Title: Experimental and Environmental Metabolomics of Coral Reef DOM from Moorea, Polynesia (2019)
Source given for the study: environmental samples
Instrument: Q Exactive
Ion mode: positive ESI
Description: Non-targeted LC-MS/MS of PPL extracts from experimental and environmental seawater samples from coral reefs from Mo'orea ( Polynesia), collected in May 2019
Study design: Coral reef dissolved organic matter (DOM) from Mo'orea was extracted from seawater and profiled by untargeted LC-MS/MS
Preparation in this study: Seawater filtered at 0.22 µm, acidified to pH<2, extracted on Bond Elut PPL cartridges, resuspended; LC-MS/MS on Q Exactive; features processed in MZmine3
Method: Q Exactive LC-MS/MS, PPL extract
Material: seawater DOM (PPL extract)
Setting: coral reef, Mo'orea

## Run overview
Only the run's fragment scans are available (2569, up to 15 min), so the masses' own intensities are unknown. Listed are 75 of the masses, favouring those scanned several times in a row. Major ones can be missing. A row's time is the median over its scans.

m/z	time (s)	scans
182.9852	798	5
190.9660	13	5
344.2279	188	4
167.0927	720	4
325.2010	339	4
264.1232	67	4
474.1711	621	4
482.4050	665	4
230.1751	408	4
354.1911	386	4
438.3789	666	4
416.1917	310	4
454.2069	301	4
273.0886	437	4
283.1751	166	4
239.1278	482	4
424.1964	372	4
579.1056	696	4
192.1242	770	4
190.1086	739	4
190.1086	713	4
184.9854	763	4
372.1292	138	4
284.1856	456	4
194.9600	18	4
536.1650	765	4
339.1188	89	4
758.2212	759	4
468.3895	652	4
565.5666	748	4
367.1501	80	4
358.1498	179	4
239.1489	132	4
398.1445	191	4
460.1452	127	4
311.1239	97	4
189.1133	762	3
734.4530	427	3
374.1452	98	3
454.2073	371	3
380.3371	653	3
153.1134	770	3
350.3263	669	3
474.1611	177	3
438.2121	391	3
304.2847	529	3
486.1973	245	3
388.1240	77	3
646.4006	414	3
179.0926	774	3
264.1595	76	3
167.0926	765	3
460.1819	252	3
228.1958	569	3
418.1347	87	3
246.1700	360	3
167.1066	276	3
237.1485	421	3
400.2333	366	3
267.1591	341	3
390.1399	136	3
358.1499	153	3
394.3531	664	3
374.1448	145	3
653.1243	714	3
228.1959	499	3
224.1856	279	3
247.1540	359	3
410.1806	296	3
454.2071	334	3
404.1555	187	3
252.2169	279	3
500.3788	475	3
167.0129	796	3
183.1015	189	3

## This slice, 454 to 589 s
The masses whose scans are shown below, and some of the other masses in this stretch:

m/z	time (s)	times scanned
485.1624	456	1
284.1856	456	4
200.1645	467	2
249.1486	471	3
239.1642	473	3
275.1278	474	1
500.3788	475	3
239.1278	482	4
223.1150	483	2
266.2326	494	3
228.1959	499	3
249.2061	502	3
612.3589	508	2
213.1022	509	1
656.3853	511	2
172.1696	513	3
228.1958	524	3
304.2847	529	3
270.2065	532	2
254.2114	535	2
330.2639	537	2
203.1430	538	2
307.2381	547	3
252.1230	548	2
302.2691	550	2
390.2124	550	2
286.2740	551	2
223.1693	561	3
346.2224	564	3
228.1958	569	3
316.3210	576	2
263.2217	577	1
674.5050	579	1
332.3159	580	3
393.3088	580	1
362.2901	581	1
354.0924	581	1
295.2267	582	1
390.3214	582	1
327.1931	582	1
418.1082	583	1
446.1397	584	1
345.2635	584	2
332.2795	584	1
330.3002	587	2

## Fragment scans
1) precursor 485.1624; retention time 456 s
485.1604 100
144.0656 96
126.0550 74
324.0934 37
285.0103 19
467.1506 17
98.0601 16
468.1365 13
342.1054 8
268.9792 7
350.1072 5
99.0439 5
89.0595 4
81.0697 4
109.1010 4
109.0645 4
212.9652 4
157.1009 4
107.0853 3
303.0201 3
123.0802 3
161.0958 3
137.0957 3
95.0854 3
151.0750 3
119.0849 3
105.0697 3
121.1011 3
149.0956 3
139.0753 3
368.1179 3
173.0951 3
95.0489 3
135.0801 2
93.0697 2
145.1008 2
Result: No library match. Tentative formulas, best first: C29H26ClN2O3+ 0.36. Neutral losses: NH3 to 468.1365. By mass alone: 144.0656 C6H10NO3+, 126.0550 C6H8NO2+, 99.0439 C5H7O2+, 98.0601 C5H8NO+.

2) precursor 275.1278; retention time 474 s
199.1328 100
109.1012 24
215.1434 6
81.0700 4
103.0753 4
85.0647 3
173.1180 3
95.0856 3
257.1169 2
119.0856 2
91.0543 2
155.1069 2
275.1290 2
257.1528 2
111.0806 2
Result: Ion formula C16H19O4+; adduct and structure open.

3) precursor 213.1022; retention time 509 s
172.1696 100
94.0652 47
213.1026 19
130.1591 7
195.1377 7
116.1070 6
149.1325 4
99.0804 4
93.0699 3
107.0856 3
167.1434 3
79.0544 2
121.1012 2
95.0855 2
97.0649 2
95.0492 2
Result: [M+H]+ of C13H12N2O: 1,3-Diphenylurea, O=C(Nc1ccccc1)Nc1ccccc1. Much of the strong signal is not assigned to this ion.

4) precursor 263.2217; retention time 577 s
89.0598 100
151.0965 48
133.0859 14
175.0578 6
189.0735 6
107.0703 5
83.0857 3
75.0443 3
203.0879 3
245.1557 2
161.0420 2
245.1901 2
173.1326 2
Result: [M+H]+ of C14H30O4; a weak lead is 2-[2-(2-octoxyethoxy)ethoxy]ethanol, CCCCCCCCOCCOCCOCCO or something close to it. Estimated probability 0.51. Class: Organooxygen compounds.
Peak formulas, by exact mass:
- 151.0965 = C6H15O4+
- 107.0703 = C4H11O3+
Possible structures for C14H30O4 [M+H]+ (probability):
- 2-[2-(2-octoxyethoxy)ethoxy]ethanol, CCCCCCCCOCCOCCOCCO: 0.14
- other: 0.86

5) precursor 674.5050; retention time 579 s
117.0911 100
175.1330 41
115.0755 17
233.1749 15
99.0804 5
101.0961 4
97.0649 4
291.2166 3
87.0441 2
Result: Likely PPG (11), CC(O)COC(C)COC(C)COC(C)COC(C)COC(C)COC(C)COC(C)COC(C)COC(C)COC(C)CO (C33H68O12, [M+NH4]+). Estimated probability 0.71. Class: Organooxygen compounds.
Peak formulas, by exact mass:
- 233.1749 = C12H25O4+
- 175.1330 = C9H19O3+
- 117.0911 = C6H13O2+
- 115.0755 = C6H11O2+
- 101.0961 = C6H13O+
- 99.0804 = C6H11O+
Possible structures for C33H68O12 [M+NH4]+ (probability):
- PPG (11), CC(O)COC(C)COC(C)COC(C)COC(C)COC(C)COC(C)COC(C)COC(C)COC(C)COC(C)CO: 0.71
- other: 0.29

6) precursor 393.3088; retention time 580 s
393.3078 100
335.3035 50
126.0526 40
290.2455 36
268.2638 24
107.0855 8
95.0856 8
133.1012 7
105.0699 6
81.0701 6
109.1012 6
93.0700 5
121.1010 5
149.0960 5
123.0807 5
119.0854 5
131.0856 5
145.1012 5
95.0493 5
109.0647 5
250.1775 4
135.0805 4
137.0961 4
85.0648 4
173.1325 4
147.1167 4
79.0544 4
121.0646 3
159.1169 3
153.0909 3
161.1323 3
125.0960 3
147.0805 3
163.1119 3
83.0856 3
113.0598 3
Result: [M+Na]+ of C21H42N2O3; a weak lead is Myristamidopropyl betaine, CCCCCCCCCCCCCC(=O)NCCC[N+](C)(C)CC(=O)[O-] or something close to it. Estimated probability 0.65. Class: Carboxylic acids and derivatives.
Peak formulas, by exact mass:
- 393.3078 = precursor
- 335.3035 = C19H40N2NaO+ (C2H2O2 lost)
- 290.2455 = C17H33NNaO+
- 268.2638 = C17H34NO+
- 250.1775 = C13H25NNaO2+
- 173.1325 = C13H17+
- 163.1119 = C11H15O+
- 161.1323 = C12H17+
- 159.1169 = C12H15+
- 153.0909 = C9H13O2+
- 149.0960 = C10H13O+
- 147.1167 = C11H15+
- 147.0805 = C10H11O+
- 145.1012 = C11H13+
- 137.0961 = C9H13O+
- 135.0805 = C9H11O+
- 133.1012 = C10H13+
- 131.0856 = C10H11+
- 126.0526 = C4H9NNaO2+
- 125.0960 = C8H13O+
- 123.0807 = C8H11O+
- 121.1010 = C9H13+
- 121.0646 = C8H9O+
- 119.0854 = C9H11+
- 113.0598 = C6H9O2+
- 109.1012 = C8H13+
- 109.0647 = C7H9O+
- 107.0855 = C8H11+
- 105.0699 = C8H9+
- 95.0856 = C7H11+
- 95.0493 = C6H7O+
- 93.0700 = C7H9+
- 85.0648 = C5H9O+
- 83.0856 = C6H11+
- 81.0701 = C6H9+
- 79.0544 = C6H7+

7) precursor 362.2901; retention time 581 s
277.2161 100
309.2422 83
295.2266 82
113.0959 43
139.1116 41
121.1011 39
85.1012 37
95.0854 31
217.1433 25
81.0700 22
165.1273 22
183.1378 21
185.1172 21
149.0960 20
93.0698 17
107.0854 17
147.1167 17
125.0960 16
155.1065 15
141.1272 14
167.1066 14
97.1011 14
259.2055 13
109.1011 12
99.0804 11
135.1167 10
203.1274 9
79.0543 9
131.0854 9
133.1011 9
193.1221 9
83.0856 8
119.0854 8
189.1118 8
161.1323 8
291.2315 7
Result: Tentatively the lipid FA 18:1;O3 methyl ester (C19H36O5, [M+NH4]+). Estimated probability 0.56.
Peak formulas, by exact mass:
- 309.2422 = C19H33O3+ (2 H2O + NH3 lost)
- 295.2266 = C18H31O3+
- 291.2315 = C19H31O2+
- 277.2161 = C18H29O2+
- 259.2055 = C18H27O+
- 217.1433 = C11H21O4+
- 203.1274 = C10H19O4+
- 193.1221 = C12H17O2+
- 189.1118 = C9H17O4+
- 185.1172 = C10H17O3+
- 183.1378 = C11H19O2+
- 167.1066 = C10H15O2+
- 165.1273 = C11H17O+
- 161.1323 = C12H17+
- 155.1065 = C9H15O2+
- 149.0960 = C10H13O+
- 147.1167 = C11H15+
- 141.1272 = C9H17O+
- 139.1116 = C9H15O+
- 135.1167 = C10H15+
- 133.1011 = C10H13+
- 131.0854 = C10H11+
- 125.0960 = C8H13O+
- 121.1011 = C9H13+
- 119.0854 = C9H11+
- 113.0959 = C7H13O+
- 109.1011 = C8H13+
- 107.0854 = C8H11+
- 99.0804 = C6H11O+
- 97.1011 = C7H13+
- 95.0854 = C7H11+
- 93.0698 = C7H9+
- 85.1012 = C6H13+
- 83.0856 = C6H11+
- 81.0700 = C6H9+
- 79.0543 = C6H7+

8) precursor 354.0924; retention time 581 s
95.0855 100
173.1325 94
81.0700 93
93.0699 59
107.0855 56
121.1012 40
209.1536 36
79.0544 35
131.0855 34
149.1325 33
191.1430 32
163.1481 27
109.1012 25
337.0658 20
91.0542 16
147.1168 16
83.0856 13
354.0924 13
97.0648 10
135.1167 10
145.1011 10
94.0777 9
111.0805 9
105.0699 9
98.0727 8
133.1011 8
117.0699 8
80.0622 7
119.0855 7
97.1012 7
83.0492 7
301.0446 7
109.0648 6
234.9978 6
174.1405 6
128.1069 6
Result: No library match. Tentative formulas, best first: C17H21ClNO3S+ 0.42. Neutral losses: NH3 to 337.0658. By mass alone: 149.1325 C11H17+, 147.1168 C11H15+, 145.1011 C11H13+, 135.1167 C10H15+, 133.1011 C10H13+, 131.0855 C10H11+, 128.1069 C7H14NO+, 121.1012 C9H13+, 119.0855 C9H11+, 117.0699 C9H9+, 111.0805 C7H11O+, 109.1012 C8H13+, 109.0648 C7H9O+, 107.0855 C8H11+, 105.0699 C8H9+, 97.1012 C7H13+, 97.0648 C6H9O+, 95.0855 C7H11+, 93.0699 C7H9+, 91.0542 C7H7+, 83.0856 C6H11+, 83.0492 C5H7O+, 81.0700 C6H9+, 79.0544 C6H7+.

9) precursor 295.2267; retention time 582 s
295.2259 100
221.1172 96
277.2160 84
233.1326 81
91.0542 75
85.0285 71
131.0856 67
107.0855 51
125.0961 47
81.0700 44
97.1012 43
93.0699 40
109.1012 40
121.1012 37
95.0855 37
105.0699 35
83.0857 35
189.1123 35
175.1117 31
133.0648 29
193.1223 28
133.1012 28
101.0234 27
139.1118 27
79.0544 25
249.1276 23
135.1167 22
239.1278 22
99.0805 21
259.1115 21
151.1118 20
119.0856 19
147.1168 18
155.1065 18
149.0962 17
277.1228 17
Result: Ion formula C18H31O3+; adduct and structure open. Estimated probability 1.00.
Peak formulas, by exact mass:
- 295.2259 = precursor
- 277.2160 = C18H29O2+ (H2O lost)
- 193.1223 = C12H17O2+
- 155.1065 = C9H15O2+
- 151.1118 = C10H15O+
- 149.0962 = C10H13O+
- 147.1168 = C11H15+
- 139.1118 = C9H15O+
- 135.1167 = C10H15+
- 133.1012 = C10H13+
- 133.0648 = C9H9O+
- 131.0856 = C10H11+
- 125.0961 = C8H13O+
- 121.1012 = C9H13+
- 119.0856 = C9H11+
- 109.1012 = C8H13+
- 107.0855 = C8H11+
- 105.0699 = C8H9+
- 101.0234 = C4H5O3+
- 99.0805 = C6H11O+
- 97.1012 = C7H13+
- 95.0855 = C7H11+
- 93.0699 = C7H9+
- 91.0542 = C7H7+
- 85.0285 = C4H5O2+
- 83.0857 = C6H11+
- 81.0700 = C6H9+
- 79.0544 = C6H7+

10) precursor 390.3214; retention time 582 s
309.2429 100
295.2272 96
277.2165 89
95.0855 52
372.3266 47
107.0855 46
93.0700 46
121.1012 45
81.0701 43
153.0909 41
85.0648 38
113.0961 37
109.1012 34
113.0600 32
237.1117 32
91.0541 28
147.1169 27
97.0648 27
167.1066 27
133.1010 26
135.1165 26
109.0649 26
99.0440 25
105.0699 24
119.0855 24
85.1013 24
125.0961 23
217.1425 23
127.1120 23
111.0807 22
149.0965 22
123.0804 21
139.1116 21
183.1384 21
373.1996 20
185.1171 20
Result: Ion C21H44NO5+, likely [M+NH4]+ of C21H40O5; structure open. A better scan would help confirm this. Estimated probability 0.70.
Peak formulas, by exact mass:
- 309.2429 = C19H33O3+
- 295.2272 = C18H31O3+
- 277.2165 = C18H29O2+
- 185.1171 = C10H17O3+
- 183.1384 = C11H19O2+
- 167.1066 = C10H15O2+
- 153.0909 = C9H13O2+
- 149.0965 = C10H13O+
- 147.1169 = C11H15+
- 139.1116 = C9H15O+
- 135.1165 = C10H15+
- 133.1010 = C10H13+
- 127.1120 = C8H15O+
- 125.0961 = C8H13O+
- 123.0804 = C8H11O+
- 121.1012 = C9H13+
- 119.0855 = C9H11+
- 113.0961 = C7H13O+
- 113.0600 = C6H9O2+
- 111.0807 = C7H11O+
- 109.1012 = C8H13+
- 109.0649 = C7H9O+
- 107.0855 = C8H11+
- 105.0699 = C8H9+
- 99.0440 = C5H7O2+
- 97.0648 = C6H9O+
- 95.0855 = C7H11+
- 93.0700 = C7H9+
- 91.0541 = C7H7+
- 85.1013 = C6H13+
- 85.0648 = C5H9O+
- 81.0701 = C6H9+

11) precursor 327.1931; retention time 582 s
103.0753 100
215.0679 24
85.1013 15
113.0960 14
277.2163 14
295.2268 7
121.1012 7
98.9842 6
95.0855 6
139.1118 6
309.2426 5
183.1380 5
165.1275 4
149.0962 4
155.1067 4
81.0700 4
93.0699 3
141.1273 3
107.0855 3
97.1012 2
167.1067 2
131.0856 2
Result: Tentative composition C14H32O6P+. Estimated probability 0.75.
Peak formulas, by exact mass:
- 215.0679 = C6H16O6P+
- 183.1380 = C11H19O2+
- 165.1275 = C11H17O+
- 139.1118 = C9H15O+
- 121.1012 = C9H13+
- 113.0960 = C7H13O+
- 103.0753 = C5H11O2+
- 98.9842 = H4O4P+
- 95.0855 = C7H11+
- 85.1013 = C6H13+

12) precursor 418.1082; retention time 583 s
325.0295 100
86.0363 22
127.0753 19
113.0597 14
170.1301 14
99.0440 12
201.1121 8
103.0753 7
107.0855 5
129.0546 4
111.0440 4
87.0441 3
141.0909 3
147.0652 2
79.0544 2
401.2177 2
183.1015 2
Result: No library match. Tentative formulas, best first: C11H26NNaO12P+ 0.11. By mass alone: 127.0753 C7H11O2+, 113.0597 C6H9O2+, 107.0855 C8H11+, 103.0753 C5H11O2+, 99.0440 C5H7O2+.

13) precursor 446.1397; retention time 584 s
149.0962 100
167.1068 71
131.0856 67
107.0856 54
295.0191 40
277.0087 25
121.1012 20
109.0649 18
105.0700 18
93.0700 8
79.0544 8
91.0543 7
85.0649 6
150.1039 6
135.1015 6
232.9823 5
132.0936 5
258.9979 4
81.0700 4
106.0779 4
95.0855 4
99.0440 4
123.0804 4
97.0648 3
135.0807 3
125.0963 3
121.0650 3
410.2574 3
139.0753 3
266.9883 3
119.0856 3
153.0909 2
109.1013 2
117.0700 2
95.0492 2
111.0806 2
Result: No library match. No confident formula. By mass alone: 167.1068 C10H15O2+, 149.0962 C10H13O+, 135.1015 C6H15O3+, 131.0856 C10H11+, 121.1012 C9H13+, 109.0649 C7H9O+, 107.0856 C8H11+, 105.0700 C8H9+, 93.0700 C7H9+, 91.0543 C7H7+, 85.0649 C5H9O+, 79.0544 C6H7+.

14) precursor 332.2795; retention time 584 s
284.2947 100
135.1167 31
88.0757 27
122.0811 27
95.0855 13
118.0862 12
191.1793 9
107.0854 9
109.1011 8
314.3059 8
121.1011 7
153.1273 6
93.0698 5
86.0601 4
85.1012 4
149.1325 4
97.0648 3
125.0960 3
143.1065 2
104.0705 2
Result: Tentative composition C18H38NO4+. Estimated probability 0.89.
Peak formulas, by exact mass:
- 153.1273 = C10H17O+
- 135.1167 = C10H15+
- 121.1011 = C9H13+
- 109.1011 = C8H13+
- 107.0854 = C8H11+
- 95.0855 = C7H11+
- 93.0698 = C7H9+

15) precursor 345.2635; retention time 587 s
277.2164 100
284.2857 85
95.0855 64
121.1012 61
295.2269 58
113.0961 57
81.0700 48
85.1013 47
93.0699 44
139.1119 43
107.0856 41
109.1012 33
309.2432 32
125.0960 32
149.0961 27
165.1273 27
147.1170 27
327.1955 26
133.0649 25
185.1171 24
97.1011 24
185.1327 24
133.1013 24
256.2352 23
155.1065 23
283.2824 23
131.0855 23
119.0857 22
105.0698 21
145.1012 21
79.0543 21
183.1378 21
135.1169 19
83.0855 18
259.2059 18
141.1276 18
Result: Comes out with scan 7, and the two masses fit one molecule, C19H36O5, as [M+NH4]+ there and [M+H]+ here. Tentatively the lipid FA 18:1;O3 methyl ester (C19H36O5, [M+H]+). Estimated probability 0.52.
Peak formulas, by exact mass:
- 309.2432 = C19H33O3+ (2 H2O lost)
- 295.2269 = C18H31O3+
- 277.2164 = C18H29O2+
- 259.2059 = C18H27O+
- 185.1327 = C14H17+
- 185.1171 = C10H17O3+
- 183.1378 = C11H19O2+
- 165.1273 = C11H17O+
- 155.1065 = C9H15O2+
- 149.0961 = C10H13O+
- 147.1170 = C11H15+
- 145.1012 = C11H13+
- 141.1276 = C9H17O+
- 139.1119 = C9H15O+
- 135.1169 = C10H15+
- 133.1013 = C10H13+
- 133.0649 = C9H9O+
- 131.0855 = C10H11+
- 125.0960 = C8H13O+
- 121.1012 = C9H13+
- 119.0857 = C9H11+
- 113.0961 = C7H13O+
- 109.1012 = C8H13+
- 107.0856 = C8H11+
- 105.0698 = C8H9+
- 97.1011 = C7H13+
- 95.0855 = C7H11+
- 93.0699 = C7H9+
- 85.1013 = C6H13+
- 83.0855 = C6H11+
- 81.0700 = C6H9+
- 79.0543 = C6H7+

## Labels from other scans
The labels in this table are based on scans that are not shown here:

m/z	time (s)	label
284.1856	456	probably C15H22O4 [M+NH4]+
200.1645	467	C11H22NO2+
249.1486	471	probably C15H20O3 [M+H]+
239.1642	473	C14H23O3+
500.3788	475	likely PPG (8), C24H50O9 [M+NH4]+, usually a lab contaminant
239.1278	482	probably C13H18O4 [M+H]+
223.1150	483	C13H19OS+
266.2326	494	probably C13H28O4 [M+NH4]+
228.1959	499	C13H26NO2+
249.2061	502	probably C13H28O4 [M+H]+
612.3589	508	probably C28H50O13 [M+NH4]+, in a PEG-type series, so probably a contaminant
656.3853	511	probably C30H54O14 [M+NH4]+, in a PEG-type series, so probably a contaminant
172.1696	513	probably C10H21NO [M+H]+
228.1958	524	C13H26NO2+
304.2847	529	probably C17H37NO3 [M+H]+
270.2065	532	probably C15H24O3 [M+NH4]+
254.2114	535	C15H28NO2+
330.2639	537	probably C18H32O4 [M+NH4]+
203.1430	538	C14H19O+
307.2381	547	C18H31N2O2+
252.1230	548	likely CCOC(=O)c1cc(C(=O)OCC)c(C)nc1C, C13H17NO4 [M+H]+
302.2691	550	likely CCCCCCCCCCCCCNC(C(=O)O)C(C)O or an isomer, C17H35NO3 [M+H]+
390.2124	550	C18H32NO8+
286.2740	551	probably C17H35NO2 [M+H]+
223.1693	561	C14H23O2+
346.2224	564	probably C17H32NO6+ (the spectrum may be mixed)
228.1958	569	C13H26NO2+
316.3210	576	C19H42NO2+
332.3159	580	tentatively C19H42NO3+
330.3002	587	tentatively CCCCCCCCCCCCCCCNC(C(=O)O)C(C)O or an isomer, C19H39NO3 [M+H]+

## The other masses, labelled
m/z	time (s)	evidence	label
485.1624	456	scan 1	unknown
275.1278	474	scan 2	probably C16H19O4+
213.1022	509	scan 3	likely 1,3-Diphenylurea, C13H12N2O [M+H]+ (the spectrum may be mixed), usually a lab contaminant
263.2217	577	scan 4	tentatively 2-[2-(2-octoxyethoxy)ethoxy]ethanol or an isomer, C14H30O4 [M+H]+, usually a lab contaminant
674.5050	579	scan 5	likely PPG (11), C33H68O12 [M+NH4]+, usually a lab contaminant
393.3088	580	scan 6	tentatively Myristamidopropyl betaine or an isomer, C21H42N2O3 [M+Na]+, usually a lab contaminant
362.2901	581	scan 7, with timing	probably [M+NH4]+ of the molecule that gives 345.2635 (tentatively FA 18:1;O3 methyl ester)
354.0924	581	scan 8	unknown
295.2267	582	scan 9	C18H31O3+
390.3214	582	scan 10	probably C21H40O5 [M+NH4]+
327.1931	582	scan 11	tentatively C14H32O6P+
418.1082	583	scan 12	unknown
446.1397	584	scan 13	unknown
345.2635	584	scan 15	tentatively FA 18:1;O3 methyl ester, C19H36O5 [M+H]+
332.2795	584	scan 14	tentatively C18H38NO4+

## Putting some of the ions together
- At 584 s, 2 masses probably come from one molecule, tentatively FA 18:1;O3 methyl ester (C19H36O5): 345.2635 [M+H]+ and 362.2901 [M+NH4]+.